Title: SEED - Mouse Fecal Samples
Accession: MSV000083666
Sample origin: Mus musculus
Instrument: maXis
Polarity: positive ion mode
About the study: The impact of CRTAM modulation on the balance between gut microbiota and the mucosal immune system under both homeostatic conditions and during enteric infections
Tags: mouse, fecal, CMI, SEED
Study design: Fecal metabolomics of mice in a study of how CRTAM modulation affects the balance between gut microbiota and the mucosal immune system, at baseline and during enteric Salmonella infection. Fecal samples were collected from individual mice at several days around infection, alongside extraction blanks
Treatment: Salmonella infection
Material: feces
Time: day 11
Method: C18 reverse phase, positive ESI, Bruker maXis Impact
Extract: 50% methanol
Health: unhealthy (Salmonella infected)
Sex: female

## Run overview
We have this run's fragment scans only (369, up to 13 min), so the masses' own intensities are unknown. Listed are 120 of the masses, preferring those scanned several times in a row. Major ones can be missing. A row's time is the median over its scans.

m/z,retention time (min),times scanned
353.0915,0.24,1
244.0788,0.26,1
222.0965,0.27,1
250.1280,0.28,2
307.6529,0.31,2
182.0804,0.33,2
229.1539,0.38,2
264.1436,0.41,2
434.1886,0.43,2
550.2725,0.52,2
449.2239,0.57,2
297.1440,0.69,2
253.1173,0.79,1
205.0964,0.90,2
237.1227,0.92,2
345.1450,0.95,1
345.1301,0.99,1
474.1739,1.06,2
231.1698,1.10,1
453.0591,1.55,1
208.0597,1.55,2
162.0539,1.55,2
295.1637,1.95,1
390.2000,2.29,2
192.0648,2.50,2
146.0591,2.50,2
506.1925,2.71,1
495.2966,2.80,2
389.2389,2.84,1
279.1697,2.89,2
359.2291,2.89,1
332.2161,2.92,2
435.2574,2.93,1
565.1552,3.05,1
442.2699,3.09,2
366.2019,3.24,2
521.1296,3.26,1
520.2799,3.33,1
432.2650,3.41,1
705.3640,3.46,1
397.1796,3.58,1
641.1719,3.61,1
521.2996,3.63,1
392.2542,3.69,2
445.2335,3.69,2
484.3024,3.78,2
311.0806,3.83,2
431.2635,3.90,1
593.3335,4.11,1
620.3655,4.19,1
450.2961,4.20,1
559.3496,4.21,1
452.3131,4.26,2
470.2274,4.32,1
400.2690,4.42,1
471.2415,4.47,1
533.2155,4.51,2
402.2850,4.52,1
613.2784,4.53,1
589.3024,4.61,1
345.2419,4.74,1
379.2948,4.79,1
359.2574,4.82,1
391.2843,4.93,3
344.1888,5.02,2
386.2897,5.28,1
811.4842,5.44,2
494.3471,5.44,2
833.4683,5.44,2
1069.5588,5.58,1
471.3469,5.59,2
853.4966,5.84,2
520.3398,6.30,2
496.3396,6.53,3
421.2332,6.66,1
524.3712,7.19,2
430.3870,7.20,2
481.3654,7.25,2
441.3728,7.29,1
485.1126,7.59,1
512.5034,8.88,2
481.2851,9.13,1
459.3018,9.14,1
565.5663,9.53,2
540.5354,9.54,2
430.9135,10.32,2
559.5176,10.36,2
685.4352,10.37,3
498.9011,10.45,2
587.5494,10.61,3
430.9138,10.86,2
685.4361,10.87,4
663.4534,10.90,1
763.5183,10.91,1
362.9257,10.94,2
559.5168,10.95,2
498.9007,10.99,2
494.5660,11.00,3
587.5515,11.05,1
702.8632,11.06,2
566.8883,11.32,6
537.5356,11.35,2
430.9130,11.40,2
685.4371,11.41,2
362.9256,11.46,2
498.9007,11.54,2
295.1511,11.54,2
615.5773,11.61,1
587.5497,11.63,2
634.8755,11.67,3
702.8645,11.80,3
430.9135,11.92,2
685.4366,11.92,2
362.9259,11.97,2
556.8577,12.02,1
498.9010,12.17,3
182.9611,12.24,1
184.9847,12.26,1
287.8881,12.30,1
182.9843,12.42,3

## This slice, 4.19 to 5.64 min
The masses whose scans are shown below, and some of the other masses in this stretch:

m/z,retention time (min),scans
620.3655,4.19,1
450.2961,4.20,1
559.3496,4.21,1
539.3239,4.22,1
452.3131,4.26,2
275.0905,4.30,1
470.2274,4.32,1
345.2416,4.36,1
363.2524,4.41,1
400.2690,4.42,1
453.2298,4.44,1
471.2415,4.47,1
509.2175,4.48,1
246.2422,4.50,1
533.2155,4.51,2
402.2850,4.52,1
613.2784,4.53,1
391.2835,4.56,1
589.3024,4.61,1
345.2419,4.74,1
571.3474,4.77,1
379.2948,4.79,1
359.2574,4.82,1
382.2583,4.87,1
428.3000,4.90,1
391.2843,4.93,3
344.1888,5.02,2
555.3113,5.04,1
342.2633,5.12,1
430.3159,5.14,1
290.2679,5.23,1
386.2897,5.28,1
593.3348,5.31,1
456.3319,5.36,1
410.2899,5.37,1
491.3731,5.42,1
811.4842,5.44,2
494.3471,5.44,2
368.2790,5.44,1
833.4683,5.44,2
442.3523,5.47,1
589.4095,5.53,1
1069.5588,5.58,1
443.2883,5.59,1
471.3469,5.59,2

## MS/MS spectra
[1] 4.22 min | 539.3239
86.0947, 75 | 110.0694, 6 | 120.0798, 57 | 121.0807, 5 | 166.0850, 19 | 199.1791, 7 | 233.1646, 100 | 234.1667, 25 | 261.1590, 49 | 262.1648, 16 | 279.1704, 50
Ion formula C30H43N4O5+; adduct and structure open. Class: Polypeptides.
Peak assignments: 120.0798 = C8H10N+; 166.0850 = C9H12NO2+; 199.1791 = C11H23N2O+; 233.1646 = C14H21N2O+; 261.1590 = C15H21N2O2+; 279.1704 = C15H23N2O3+

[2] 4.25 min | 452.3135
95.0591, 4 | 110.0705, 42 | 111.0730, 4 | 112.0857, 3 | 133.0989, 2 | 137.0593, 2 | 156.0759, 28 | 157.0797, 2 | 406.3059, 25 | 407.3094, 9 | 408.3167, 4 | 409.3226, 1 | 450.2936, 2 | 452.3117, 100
Level 3: related to FA 18:2 amide of histidine, with +H2O2 (+34.0055 Da). (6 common, 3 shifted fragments) Ion C24H42N3O5+, neutral C24H41N3O5. Probably two hydroxyls across a double bond; the site is not known. The scaffold is a hypothesis.
Peak assignments: 95.0591 = C5H7N2+; 110.0705 = C5H8N3+; 112.0857 = C5H10N3+; 156.0759 = C6H10N3O2+; 406.3059 = C23H40N3O3+ (CH2O2 lost); 452.3117 = precursor

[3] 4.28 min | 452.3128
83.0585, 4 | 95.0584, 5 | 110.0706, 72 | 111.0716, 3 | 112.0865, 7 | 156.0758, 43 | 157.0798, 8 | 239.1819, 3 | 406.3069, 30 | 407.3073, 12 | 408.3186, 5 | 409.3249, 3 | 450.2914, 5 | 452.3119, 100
C24H42N3O5+; most likely C24H41N3O5 as [M+H]+. No structure assigned. Class: Carboxylic acids and derivatives.
Chance of each structure for C24H41N3O5 [M+H]+: O=C(O)CCCCCCCCCCCCCCCCC(=O)NC(Cc1cnc[nH]1)C(=O)O (in silico), p=0.12; O=C(CCCCCCCC1OC1CCCCCCCCO)NC(Cc1cnc[nH]1)C(=O)O (in silico), p=0.04; other, p=0.84
Peak assignments: 110.0706 = C5H8N3+; 112.0865 = C5H10N3+; 156.0758 = C6H10N3O2+; 408.3186 = C23H42N3O3+ (CO2 lost); 452.3119 = precursor

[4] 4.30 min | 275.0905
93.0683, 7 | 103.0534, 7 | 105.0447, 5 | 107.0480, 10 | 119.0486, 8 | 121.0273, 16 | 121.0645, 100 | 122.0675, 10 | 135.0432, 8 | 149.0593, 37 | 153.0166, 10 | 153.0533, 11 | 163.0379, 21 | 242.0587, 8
[M+H]+ of C15H14O5; best candidate, uncertain: 6'-Hydroxy-O-desmethylangolensin, CC(C(=O)c1c(O)cc(O)cc1O)c1ccc(O)cc1. Class: Stilbenes.
Chance of each structure for C15H14O5 [M+H]+: 6'-Hydroxy-O-desmethylangolensin, CC(C(=O)c1c(O)cc(O)cc1O)c1ccc(O)cc1, p=0.66; 5'-Hydroxy-O-desmethylangolensin, CC(C(=O)c1cc(O)c(O)cc1O)c1ccc(O)cc1, p=0.06; other, p=0.28
Peak assignments: 93.0683 = C7H9+; 103.0534 = C8H7+; 107.0480 = C7H7O+; 119.0486 = C8H7O+; 121.0273 = C7H5O2+; 121.0645 = C8H9O+; 135.0432 = C8H7O2+; 149.0593 = C9H9O2+; 153.0166 = C7H5O4+; 153.0533 = C8H9O3+; 163.0379 = C9H7O3+

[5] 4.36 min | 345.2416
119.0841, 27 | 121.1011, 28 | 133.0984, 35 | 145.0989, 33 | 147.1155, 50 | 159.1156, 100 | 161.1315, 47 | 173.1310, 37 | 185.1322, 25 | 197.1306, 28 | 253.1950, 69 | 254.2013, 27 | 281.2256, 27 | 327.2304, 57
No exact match. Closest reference: 1beta,3alpha,7alpha-Trihydroxy-5beta-cholan-24-oic Acid, CC(CCC(=O)O)C1CCC2C3C(O)CC4CC(O)CC(O)C4(C)C3CCC12C ([M+H-2H2O]+ 373.2737), shifted by -28.0313 (-C2H4). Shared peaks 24, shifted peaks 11. Ion formula C22H33O3+. The link is tentative.
Peak assignments: 119.0841 = C9H11+; 121.1011 = C9H13+; 147.1155 = C11H15+; 159.1156 = C12H15+; 161.1315 = C12H17+; 173.1310 = C13H17+; 185.1322 = C14H17+; 197.1306 = C15H17+; 327.2304 = C22H31O2+ (H2O lost)

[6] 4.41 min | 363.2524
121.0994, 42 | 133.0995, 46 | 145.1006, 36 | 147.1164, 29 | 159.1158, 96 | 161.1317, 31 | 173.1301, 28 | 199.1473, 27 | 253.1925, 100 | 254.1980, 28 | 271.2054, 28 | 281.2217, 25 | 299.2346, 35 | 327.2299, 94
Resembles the [M+H-H2O]+ spectrum of Muricholic acid (CC(CCC(=O)O)C1CCC2C3C(O)C(O)C4CC(O)CCC4(C)C3CCC12C, m/z 391.2843); the precursor differs by -C2H4. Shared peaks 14, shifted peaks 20. Ion formula C22H35O4+. The formula is firmer than the structure.
Peak assignments: 121.0994 = C9H13+; 133.0995 = C10H13+; 145.1006 = C11H13+; 147.1164 = C11H15+; 159.1158 = C12H15+; 161.1317 = C12H17+; 199.1473 = C15H19+; 327.2299 = C22H31O2+ (2 H2O lost)

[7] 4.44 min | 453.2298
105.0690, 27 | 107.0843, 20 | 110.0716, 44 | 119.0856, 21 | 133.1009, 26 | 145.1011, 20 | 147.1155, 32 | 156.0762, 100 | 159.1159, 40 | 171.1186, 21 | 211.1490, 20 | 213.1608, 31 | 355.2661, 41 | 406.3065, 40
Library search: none. No formula scored well. Low-mass fragments fit 159.1159 C12H15+, 147.1155 C11H15+, 145.1011 C11H13+, 133.1009 C10H13+, 119.0856 C9H11+, 107.0843 C8H11+, 105.0690 C8H9+.

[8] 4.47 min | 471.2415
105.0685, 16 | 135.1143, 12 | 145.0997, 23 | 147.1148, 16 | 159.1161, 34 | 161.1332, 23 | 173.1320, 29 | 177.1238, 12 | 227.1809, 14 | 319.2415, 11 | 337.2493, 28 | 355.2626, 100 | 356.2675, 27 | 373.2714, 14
Tentative composition C24H39O7S+. Class: Steroids and steroid derivatives.
Peak assignments: 105.0685 = C8H9+; 145.0997 = C11H13+; 147.1148 = C11H15+; 159.1161 = C12H15+; 173.1320 = C13H17+; 227.1809 = C14H27S+; 319.2415 = C21H35S+; 355.2626 = C21H39O2S+; 373.2714 = C24H37O3+ (H2O4S lost)

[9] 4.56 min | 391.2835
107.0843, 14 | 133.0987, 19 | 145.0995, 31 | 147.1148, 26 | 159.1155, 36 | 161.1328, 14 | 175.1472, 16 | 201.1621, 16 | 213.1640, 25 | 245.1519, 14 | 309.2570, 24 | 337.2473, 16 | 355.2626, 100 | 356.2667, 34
Ion formula C24H39O4+; adduct and structure open. Class: Steroids and steroid derivatives.
Peak assignments: 107.0843 = C8H11+; 145.0995 = C11H13+; 159.1155 = C12H15+; 175.1472 = C13H19+; 201.1621 = C15H21+; 213.1640 = C16H21+; 245.1519 = C16H21O2+; 309.2570 = C23H33+; 355.2626 = C24H35O2+ (2 H2O lost)

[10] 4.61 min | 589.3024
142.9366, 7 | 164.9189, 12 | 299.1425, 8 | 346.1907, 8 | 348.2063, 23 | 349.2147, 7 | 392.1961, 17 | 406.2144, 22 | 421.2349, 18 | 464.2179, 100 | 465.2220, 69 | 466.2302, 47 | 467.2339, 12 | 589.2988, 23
C33H41N4O6+; most likely C33H40N4O6 as [M+H]+. No structure assigned. Class: Tetrapyrroles and derivatives.
Chance of each structure for C33H40N4O6 [M+H]+: CC=C1C(=CC2=NC(=Cc3[nH]c(CC4NC(=O)C(CC)=C4C)c(C)c3CCC(=O)O)C(CCC(=O)O)=C2C)NC(=O)C1C (in silico), p=0.13; other, p=0.87
Peak assignments: 299.1425 = C22H19O+; 349.2147 = C24H29O2+; 406.2144 = C29H28NO+; 465.2220 = C28H33O6+; 466.2302 = C26H32N3O5+; 589.2988 = precursor

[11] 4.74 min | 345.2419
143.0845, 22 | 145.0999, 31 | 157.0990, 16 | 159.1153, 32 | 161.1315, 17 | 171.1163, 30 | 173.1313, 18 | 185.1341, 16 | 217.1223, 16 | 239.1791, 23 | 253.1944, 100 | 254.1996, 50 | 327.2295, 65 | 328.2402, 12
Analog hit: a known compound | CC(CCCC(=O)O)C1CCC2C3C(O)CC4CC(O)CCC4(C)C3CC(O)C12C | [M+H-2H2O]+ | delta -42.0470 | -C3H6. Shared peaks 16, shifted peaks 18. That gives C22H33O3+. The formula is firmer than the structure.
Peak assignments: 143.0845 = C11H11+; 145.0999 = C11H13+; 159.1153 = C12H15+; 161.1315 = C12H17+; 171.1163 = C13H15+; 173.1313 = C13H17+; 217.1223 = C14H17O2+; 239.1791 = C18H23+; 253.1944 = C19H25+ (C3H8O3 lost); 254.1996 = C19H26+•; 327.2295 = C22H31O2+ (H2O lost)

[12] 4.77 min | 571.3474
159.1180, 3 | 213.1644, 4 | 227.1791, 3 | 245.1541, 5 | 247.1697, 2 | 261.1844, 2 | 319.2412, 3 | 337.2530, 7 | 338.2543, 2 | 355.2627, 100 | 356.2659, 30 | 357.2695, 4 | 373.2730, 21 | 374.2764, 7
Ion formula C30H51O10+; adduct and structure open. Much of the strong signal is not assigned to this ion.

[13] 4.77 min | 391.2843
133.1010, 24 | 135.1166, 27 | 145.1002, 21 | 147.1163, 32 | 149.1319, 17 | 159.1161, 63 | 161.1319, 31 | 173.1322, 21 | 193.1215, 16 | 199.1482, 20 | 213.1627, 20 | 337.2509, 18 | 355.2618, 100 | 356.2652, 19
C24H39O4+; most likely C24H38O4 as [M+H]+. No structure assigned. Class: Steroids and steroid derivatives.
Chance of each structure: CC(CCC(=O)O)C1CCC2C3CC(=O)C4CC(O)CCC4(C)C3CCC12C as [M+H]+, p=0.16; 3beta,7beta-Dihydroxychol-5-en-24-oic Acid, CC(CCC(=O)O)C1CCC2C3C(O)C=C4CC(O)CCC4(C)C3CCC12C as [M+H]+, p=0.06; Muricholic acid, CC(CCC(=O)O)C1CCC2C3C(O)C(O)C4CC(O)CCC4(C)C3CCC12C as [M+H-H2O]+, p=0.04; 12alpha-hydroxy-3-oxo-5beta-cholan-24-oate, CC(CCC(=O)O)C1CCC2C3CCC4CC(=O)CCC4(C)C3CC(O)C12C as [M+H]+, p=0.04; other, p=0.70
Peak assignments: 133.1010 = C10H13+; 135.1166 = C10H15+; 145.1002 = C11H13+; 147.1163 = C11H15+; 149.1319 = C11H17+; 159.1161 = C12H15+; 161.1319 = C12H17+; 173.1322 = C13H17+; 193.1215 = C12H17O2+; 199.1482 = C15H19+; 213.1627 = C16H21+; 337.2509 = C24H33O+ (3 H2O lost); 355.2618 = C24H35O2+ (2 H2O lost)

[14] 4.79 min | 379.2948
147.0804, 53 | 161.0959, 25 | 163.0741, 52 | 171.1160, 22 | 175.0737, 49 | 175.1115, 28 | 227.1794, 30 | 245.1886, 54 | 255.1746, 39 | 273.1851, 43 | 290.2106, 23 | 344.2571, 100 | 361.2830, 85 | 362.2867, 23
Tentative composition C22H39N2O3+.
Peak assignments: 147.0804 = C10H11O+; 161.0959 = C11H13O+; 163.0741 = C10H11O2+; 171.1160 = C13H15+; 175.0737 = C11H11O2+; 175.1115 = C12H15O+; 245.1886 = C17H25O+; 290.2106 = C18H28NO2+ (C4H11NO lost); 344.2571 = C22H34NO2+ (H2O + NH3 lost); 361.2830 = C22H37N2O2+ (H2O lost)

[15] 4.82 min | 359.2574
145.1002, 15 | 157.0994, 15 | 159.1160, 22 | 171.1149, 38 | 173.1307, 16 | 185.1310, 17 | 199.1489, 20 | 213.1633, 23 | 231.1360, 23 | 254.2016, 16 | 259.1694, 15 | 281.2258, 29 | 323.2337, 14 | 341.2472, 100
Level 2: C23H38O5 | [M+H-2H2O]+ | CC(CC(=O)O)C1CCC2C3C(O)CC4CC(O)CCC4(C)C3CC(O)C12C.
Peak assignments: 145.1002 = C11H13+; 157.0994 = C12H13+; 159.1160 = C12H15+; 171.1149 = C13H15+; 173.1307 = C13H17+; 185.1310 = C14H17+; 213.1633 = C16H21+; 231.1360 = C15H19O2+; 254.2016 = C19H26+•; 259.1694 = C17H23O2+; 281.2258 = C21H29+ (C2H6O3 lost); 323.2337 = C23H31O+ (2 H2O lost); 341.2472 = C23H33O2+ (H2O lost)

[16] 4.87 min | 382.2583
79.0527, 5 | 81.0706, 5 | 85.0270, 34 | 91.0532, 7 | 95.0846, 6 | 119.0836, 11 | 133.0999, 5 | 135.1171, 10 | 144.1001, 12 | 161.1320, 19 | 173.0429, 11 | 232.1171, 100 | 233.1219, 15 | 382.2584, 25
C21H36NO5+; most likely C21H35NO5 as [M+H]+. No structure assigned. Class: Fatty Acyls.
Peak assignments: 79.0527 = C6H7+; 85.0270 = C4H5O2+; 91.0532 = C7H7+; 95.0846 = C7H11+; 133.0999 = C10H13+; 135.1171 = C10H15+; 144.1001 = C7H14NO2+; 161.1320 = C12H17+; 173.0429 = C7H9O5+; 232.1171 = C10H18NO5+; 382.2584 = precursor

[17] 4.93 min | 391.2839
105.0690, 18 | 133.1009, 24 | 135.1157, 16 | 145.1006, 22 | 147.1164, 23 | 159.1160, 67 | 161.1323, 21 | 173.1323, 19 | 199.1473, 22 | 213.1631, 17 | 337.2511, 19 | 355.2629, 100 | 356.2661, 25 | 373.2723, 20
C24H39O4+; most likely C24H38O4 as [M+H]+. No structure assigned. Class: Steroids and steroid derivatives.
Chance of each structure for C24H38O4 [M+H]+: 3beta,6beta-Dihydroxychol-4-en-24-oic Acid, CC(CCC(=O)O)C1CCC2C3CC(O)C4=CC(O)CCC4(C)C3CCC12C, p=0.06; 3beta,7beta-Dihydroxychol-5-en-24-oic Acid, CC(CCC(=O)O)C1CCC2C3C(O)C=C4CC(O)CCC4(C)C3CCC12C, p=0.06; other, p=0.88
Peak assignments: 105.0690 = C8H9+; 133.1009 = C10H13+; 135.1157 = C10H15+; 145.1006 = C11H13+; 147.1164 = C11H15+; 159.1160 = C12H15+; 161.1323 = C12H17+; 173.1323 = C13H17+; 199.1473 = C15H19+; 213.1631 = C16H21+; 337.2511 = C24H33O+ (3 H2O lost); 355.2629 = C24H35O2+ (2 H2O lost); 373.2723 = C24H37O3+ (H2O lost)

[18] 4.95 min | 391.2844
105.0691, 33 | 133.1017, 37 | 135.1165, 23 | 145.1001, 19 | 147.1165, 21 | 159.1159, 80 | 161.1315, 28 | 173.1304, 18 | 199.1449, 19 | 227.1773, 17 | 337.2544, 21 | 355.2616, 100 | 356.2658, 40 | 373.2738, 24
C24H39O4+; most likely C24H38O4 as [M+H]+. No structure assigned. Class: Steroids and steroid derivatives.
Chance of each structure for C24H38O4 [M+H]+: CC(CCC(=O)O)C1CCC2C3CC(=O)C4CC(O)CCC4(C)C3CCC12C, p=0.09; 3beta,7beta-Dihydroxychol-5-en-24-oic Acid, CC(CCC(=O)O)C1CCC2C3C(O)C=C4CC(O)CCC4(C)C3CCC12C, p=0.05; other, p=0.86
Peak assignments: 105.0691 = C8H9+; 135.1165 = C10H15+; 145.1001 = C11H13+; 147.1165 = C11H15+; 159.1159 = C12H15+; 161.1315 = C12H17+; 173.1304 = C13H17+; 227.1773 = C17H23+; 355.2616 = C24H35O2+ (2 H2O lost); 373.2738 = C24H37O3+ (H2O lost)

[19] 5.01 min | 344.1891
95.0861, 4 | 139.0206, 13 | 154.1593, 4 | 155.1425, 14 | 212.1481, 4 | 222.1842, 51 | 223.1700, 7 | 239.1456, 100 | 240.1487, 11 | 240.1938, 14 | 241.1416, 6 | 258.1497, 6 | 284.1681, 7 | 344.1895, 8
Tentative composition C17H30NO4S+.
Peak assignments: 139.0206 = C7H7OS+; 155.1425 = C10H19O+; 222.1842 = C14H24NO+; 239.1456 = C14H23OS+; 240.1938 = C14H26NO2+; 241.1416 = C13H21O4+; 258.1497 = C13H24NO2S+ (C4H6O2 lost); 284.1681 = C15H26NO2S+ (C2H4O2 lost); 344.1895 = precursor

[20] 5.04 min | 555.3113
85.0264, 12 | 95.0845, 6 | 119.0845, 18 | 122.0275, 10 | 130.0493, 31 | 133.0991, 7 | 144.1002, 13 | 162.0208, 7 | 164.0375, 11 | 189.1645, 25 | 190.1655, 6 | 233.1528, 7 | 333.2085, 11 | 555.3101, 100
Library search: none. No formula scored well. Low-mass fragments fit 130.0493 C5H8NO3+, 119.0845 C9H11+, 95.0845 C7H11+.

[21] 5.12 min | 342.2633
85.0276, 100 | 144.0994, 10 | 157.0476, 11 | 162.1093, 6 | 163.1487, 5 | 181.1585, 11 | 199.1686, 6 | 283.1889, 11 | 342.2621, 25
Ion formula C19H36NO4+; adduct and structure open. Class: Fatty Acyls.
Peak assignments: 85.0276 = C4H5O2+; 157.0476 = C7H9O4+; 181.1585 = C12H21O+; 199.1686 = C12H23O2+; 283.1889 = C16H27O4+ (C3H9N lost); 342.2621 = precursor

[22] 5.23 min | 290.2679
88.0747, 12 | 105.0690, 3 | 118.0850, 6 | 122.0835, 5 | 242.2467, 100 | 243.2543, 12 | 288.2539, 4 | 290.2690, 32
C16H36NO3+; most likely C16H35NO3 as [M+H]+. No structure assigned. Class: Organonitrogen compounds.
Chance of each structure for C16H35NO3 [M+H]+: N,N-bis(2-hydroxyethyl)dodecan-1-amine oxide, CCCCCCCCCCCC[N+]([O-])(CCO)CCO, p=0.46; other, p=0.54
Peak assignments: 88.0747 = C4H10NO+; 118.0850 = C5H12NO2+; 242.2467 = C15H32NO+ (CH4O2 lost); 290.2690 = precursor

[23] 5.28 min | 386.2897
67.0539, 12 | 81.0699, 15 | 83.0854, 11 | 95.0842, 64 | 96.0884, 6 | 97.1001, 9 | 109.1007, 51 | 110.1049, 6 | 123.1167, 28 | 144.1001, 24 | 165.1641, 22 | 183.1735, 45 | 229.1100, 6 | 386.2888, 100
C21H40NO5+; most likely C21H39NO5 as [M+H]+. No structure assigned.
Peak assignments: 67.0539 = C5H7+; 81.0699 = C6H9+; 83.0854 = C6H11+; 95.0842 = C7H11+; 97.1001 = C7H13+; 109.1007 = C8H13+; 123.1167 = C9H15+; 144.1001 = C7H14NO2+; 183.1735 = C12H23O+; 386.2888 = precursor

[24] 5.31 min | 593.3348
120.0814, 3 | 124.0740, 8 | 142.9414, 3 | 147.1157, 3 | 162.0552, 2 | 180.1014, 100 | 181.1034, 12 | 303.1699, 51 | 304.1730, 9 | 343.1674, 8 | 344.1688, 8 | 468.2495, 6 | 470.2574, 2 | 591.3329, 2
[M+H]+ of C33H44N4O6; best candidate, uncertain: Urobilinogen, CCC1=C(C)C(Cc2[nH]c(Cc3[nH]c(CC4NC(=O)C(C)=C4CC)c(C)c3CCC(=O)O)c(CCC(=O)O)c2C)NC1=O. Class: Tetrapyrroles and derivatives.
Chance of each structure for C33H44N4O6 [M+H]+: Urobilinogen, CCC1=C(C)C(Cc2[nH]c(Cc3[nH]c(CC4NC(=O)C(C)=C4CC)c(C)c3CCC(=O)O)c(CCC(=O)O)c2C)NC1=O, p=0.65; CCC1=C(C)C(Cc2[nH]c(Cc3[nH]c(CC4NC(=O)C(CC)=C4C)c(C)c3CCC(=O)O)c(CCC(=O)O)c2C)NC1=O, p=0.06; other, p=0.29
Peak assignments: 124.0740 = C7H10NO+; 180.1014 = C10H14NO2+; 303.1699 = C17H23N2O3+; 343.1674 = C24H23O2+

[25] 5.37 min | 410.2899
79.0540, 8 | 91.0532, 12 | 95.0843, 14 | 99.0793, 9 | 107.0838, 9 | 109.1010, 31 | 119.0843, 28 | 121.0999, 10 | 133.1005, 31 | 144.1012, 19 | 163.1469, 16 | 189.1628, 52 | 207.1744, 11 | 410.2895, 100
C23H40NO5+; most likely C23H39NO5 as [M+H]+. No structure assigned.
Peak assignments: 79.0540 = C6H7+; 91.0532 = C7H7+; 95.0843 = C7H11+; 99.0793 = C6H11O+; 107.0838 = C8H11+; 109.1010 = C8H13+; 119.0843 = C9H11+; 121.0999 = C9H13+; 133.1005 = C10H13+; 144.1012 = C7H14NO2+; 163.1469 = C12H19+; 189.1628 = C14H21+; 207.1744 = C14H23O+; 410.2895 = precursor

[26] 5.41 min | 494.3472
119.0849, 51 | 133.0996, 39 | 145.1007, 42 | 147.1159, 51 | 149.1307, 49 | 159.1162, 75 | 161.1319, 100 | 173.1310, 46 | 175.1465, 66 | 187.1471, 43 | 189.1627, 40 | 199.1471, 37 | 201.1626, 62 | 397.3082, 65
Tentative composition C28H48NO6+.
Peak assignments: 119.0849 = C9H11+; 133.0996 = C10H13+; 145.1007 = C11H13+; 147.1159 = C11H15+; 149.1307 = C11H17+; 159.1162 = C12H15+; 161.1319 = C12H17+; 173.1310 = C13H17+; 175.1465 = C13H19+; 187.1471 = C14H19+; 189.1627 = C14H21+; 199.1471 = C15H19+; 201.1626 = C15H21+; 397.3082 = C27H41O2+

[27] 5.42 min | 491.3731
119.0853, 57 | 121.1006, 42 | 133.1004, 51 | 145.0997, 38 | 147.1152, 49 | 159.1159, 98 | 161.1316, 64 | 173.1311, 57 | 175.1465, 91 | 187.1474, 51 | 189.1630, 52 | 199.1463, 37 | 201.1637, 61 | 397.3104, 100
C30H51O5+; most likely C30H50O5 as [M+H]+. No structure assigned. Class: Prenol lipids.
Peak assignments: 119.0853 = C9H11+; 121.1006 = C9H13+; 133.1004 = C10H13+; 145.0997 = C11H13+; 147.1152 = C11H15+; 159.1159 = C12H15+; 161.1316 = C12H17+; 173.1311 = C13H17+; 175.1465 = C13H19+; 187.1474 = C14H19+; 189.1630 = C14H21+; 199.1463 = C15H19+; 201.1637 = C15H21+; 397.3104 = C27H41O2+

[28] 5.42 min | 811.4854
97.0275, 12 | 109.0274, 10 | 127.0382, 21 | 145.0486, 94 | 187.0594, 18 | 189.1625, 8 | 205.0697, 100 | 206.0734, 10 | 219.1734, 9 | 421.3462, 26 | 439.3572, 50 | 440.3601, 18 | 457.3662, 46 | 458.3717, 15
C43H71O14+; most likely C43H70O14 as [M+H]+. No structure assigned. Class: Prenol lipids.
Peak assignments: 97.0275 = C5H5O2+; 109.0274 = C6H5O2+; 127.0382 = C6H7O3+; 145.0486 = C6H9O4+; 187.0594 = C8H11O5+; 189.1625 = C14H21+; 205.0697 = C8H13O6+; 219.1734 = C15H23O+; 421.3462 = C30H45O+; 439.3572 = C30H47O2+; 457.3662 = C30H49O3+

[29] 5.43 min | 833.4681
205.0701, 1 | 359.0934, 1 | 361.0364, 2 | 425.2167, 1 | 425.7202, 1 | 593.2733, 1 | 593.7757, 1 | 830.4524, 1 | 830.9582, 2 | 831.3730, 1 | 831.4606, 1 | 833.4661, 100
Appears at about the same time as scan 28, and the two masses fit one molecule, C43H70O14, as [M+H]+ there and [M+Na]+ here. The ion is then C43H70NaO14+.

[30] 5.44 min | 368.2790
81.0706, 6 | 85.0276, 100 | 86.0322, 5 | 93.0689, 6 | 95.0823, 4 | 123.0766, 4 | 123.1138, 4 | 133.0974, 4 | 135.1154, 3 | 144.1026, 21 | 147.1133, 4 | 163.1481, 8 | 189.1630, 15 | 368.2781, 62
Ion formula C21H38NO4+; adduct and structure open. Class: Fatty Acyls.
Peak assignments: 85.0276 = C4H5O2+; 93.0689 = C7H9+; 163.1481 = C12H19+; 189.1630 = C14H21+; 368.2781 = precursor

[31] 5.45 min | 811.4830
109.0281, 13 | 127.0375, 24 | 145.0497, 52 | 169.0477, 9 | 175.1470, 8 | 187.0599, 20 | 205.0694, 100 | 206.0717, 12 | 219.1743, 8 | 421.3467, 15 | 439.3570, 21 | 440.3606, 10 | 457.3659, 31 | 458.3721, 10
C43H71O14+; most likely C43H70O14 as [M+H]+. No structure assigned. Class: Prenol lipids.
Peak assignments: 109.0281 = C6H5O2+; 127.0375 = C6H7O3+; 145.0497 = C6H9O4+; 169.0477 = C8H9O4+; 175.1470 = C13H19+; 187.0599 = C8H11O5+; 205.0694 = C8H13O6+; 219.1743 = C15H23O+; 421.3467 = C30H45O+; 439.3570 = C30H47O2+; 457.3659 = C30H49O3+

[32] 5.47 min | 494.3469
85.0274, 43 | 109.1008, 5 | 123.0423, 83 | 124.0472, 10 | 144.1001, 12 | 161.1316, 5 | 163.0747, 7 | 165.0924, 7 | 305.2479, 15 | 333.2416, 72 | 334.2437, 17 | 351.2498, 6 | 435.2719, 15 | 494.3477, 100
Level 3: CAR 21:4;O2 | C28H47NO6 | [M+H]+. The places of the oxygens and of any double bond are not determined.
Peak assignments: 85.0274 = C4H5O2+; 109.1008 = C8H13+; 123.0423 = C7H7O2+; 144.1001 = C7H14NO2+; 161.1316 = C12H17+; 163.0747 = C10H11O2+; 333.2416 = C21H33O3+; 351.2498 = C21H35O4+; 435.2719 = C25H39O6+ (C3H9N lost); 494.3477 = precursor

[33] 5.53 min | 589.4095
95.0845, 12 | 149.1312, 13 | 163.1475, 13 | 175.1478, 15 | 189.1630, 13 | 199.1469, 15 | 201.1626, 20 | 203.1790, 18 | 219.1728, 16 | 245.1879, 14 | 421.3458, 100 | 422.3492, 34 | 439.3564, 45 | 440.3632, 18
C35H57O7+; most likely C35H56O7 as [M+H]+. No structure assigned.
Peak assignments: 95.0845 = C7H11+; 149.1312 = C11H17+; 163.1475 = C12H19+; 175.1478 = C13H19+; 189.1630 = C14H21+; 199.1469 = C15H19+; 201.1626 = C15H21+; 203.1790 = C15H23+; 219.1728 = C15H23O+; 245.1879 = C17H25O+; 421.3458 = C30H45O+; 439.3564 = C30H47O2+; 440.3632 = C30H48O2+•

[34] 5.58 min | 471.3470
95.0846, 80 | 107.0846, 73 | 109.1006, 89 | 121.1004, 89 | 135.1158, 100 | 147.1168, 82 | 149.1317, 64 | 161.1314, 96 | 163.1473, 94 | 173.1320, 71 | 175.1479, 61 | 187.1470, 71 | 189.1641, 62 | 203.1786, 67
C30H47O4+; most likely C30H46O4 as [M+H]+. No structure assigned.
Peak assignments: 95.0846 = C7H11+; 107.0846 = C8H11+; 109.1006 = C8H13+; 121.1004 = C9H13+; 135.1158 = C10H15+; 147.1168 = C11H15+; 149.1317 = C11H17+; 161.1314 = C12H17+; 163.1473 = C12H19+; 173.1320 = C13H17+; 175.1479 = C13H19+; 187.1470 = C14H19+; 203.1786 = C15H23+

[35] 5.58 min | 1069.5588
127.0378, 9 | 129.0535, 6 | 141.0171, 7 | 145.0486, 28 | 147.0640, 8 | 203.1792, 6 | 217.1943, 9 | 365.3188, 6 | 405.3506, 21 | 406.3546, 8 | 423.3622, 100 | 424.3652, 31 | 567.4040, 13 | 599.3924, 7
[M+H]+ of C54H84O21; probably Soyasaponin bg, CC1=C(O)C(=O)CC(OC2CC(C)(C)CC3C4=CCC5C6(C)CCC(OC7OC(C(=O)O)C(O)C(O)C7OC7OC(CO)C(O)C(O)C7OC7OC(C)C(O)C(O)C7O)C(C)(CO)C6CCC5(C)C4(C)CCC23C)O1 or a near isomer.
Peak assignments: 127.0378 = C6H7O3+; 129.0535 = C6H9O3+; 141.0171 = C6H5O4+; 145.0486 = C6H9O4+; 147.0640 = C6H11O4+; 203.1792 = C15H23+; 217.1943 = C16H25+; 365.3188 = C27H41+; 405.3506 = C30H45+; 423.3622 = C30H47O+

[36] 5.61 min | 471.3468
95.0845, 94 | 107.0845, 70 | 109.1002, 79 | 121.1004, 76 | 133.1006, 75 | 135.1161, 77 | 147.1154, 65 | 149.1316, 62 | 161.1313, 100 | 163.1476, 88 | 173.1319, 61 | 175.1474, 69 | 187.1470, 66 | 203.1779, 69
C30H47O4+; most likely C30H46O4 as [M+H]+. No structure assigned.
Peak assignments: 95.0845 = C7H11+; 107.0845 = C8H11+; 109.1002 = C8H13+; 121.1004 = C9H13+; 133.1006 = C10H13+; 135.1161 = C10H15+; 147.1154 = C11H15+; 149.1316 = C11H17+; 161.1313 = C12H17+; 163.1476 = C12H19+; 173.1319 = C13H17+; 175.1474 = C13H19+; 187.1470 = C14H19+; 203.1779 = C15H23+

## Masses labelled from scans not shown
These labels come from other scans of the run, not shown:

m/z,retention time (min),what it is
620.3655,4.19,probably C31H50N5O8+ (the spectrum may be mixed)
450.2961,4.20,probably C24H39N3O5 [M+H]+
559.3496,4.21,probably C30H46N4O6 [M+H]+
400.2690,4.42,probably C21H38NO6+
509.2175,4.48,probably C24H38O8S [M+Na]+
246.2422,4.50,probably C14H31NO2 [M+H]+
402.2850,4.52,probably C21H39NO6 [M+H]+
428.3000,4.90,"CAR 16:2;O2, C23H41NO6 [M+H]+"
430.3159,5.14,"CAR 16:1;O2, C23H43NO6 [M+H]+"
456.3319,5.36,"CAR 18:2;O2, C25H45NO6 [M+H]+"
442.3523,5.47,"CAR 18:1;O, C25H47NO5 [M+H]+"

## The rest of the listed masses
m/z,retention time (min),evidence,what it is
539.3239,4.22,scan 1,C30H43N4O5+
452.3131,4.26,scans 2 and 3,probably C24H41N3O5 [M+H]+
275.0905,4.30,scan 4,"tentatively 6'-Hydroxy-O-desmethylangolensin, C15H14O5 [M+H]+"
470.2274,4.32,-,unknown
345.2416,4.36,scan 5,C22H33O3+
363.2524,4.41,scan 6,C22H35O4+
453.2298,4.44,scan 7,unknown
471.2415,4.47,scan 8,tentatively C24H39O7S+
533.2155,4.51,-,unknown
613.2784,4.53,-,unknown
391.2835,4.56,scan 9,C24H39O4+
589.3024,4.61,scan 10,probably C33H40N4O6 [M+H]+
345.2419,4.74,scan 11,C22H33O3+
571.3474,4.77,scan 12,probably C30H51O10+ (the spectrum may be mixed)
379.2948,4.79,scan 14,tentatively C22H39N2O3+
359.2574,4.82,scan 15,"putatively CC(CC(=O)O)C1CCC2C3C(O)CC4CC(O)CCC4(C)C3CC(O)C12C, C23H38O5 [M+H-2H2O]+"
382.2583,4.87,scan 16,probably C21H35NO5 [M+H]+
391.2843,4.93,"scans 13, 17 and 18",probably C24H38O4 [M+H]+
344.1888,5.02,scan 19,tentatively C17H30NO4S+
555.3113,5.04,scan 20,unknown
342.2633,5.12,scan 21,C19H36NO4+
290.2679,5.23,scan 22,probably C16H35NO3 [M+H]+
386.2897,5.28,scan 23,probably C21H39NO5 [M+H]+
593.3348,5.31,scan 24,"tentatively Urobilinogen, C33H44N4O6 [M+H]+"
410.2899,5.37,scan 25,probably C23H39NO5 [M+H]+
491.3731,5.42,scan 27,probably C30H50O5 [M+H]+
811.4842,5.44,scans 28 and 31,probably C43H70O14 [M+H]+
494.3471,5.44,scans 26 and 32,"CAR 21:4;O2, C28H47NO6 [M+H]+"
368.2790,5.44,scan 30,C21H38NO4+
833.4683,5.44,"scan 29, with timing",probably [M+Na]+ of the molecule that gives 811.4842 (C43H70O14)
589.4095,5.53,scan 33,probably C35H56O7 [M+H]+
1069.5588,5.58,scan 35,"likely Soyasaponin bg or an isomer, C54H84O21 [M+H]+"
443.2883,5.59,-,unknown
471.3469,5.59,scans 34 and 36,probably C30H46O4 [M+H]+

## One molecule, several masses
- At 5.44 min, 2 masses probably come from one molecule, C43H70O14: 811.4842 [M+H]+ and 833.4683 [M+Na]+.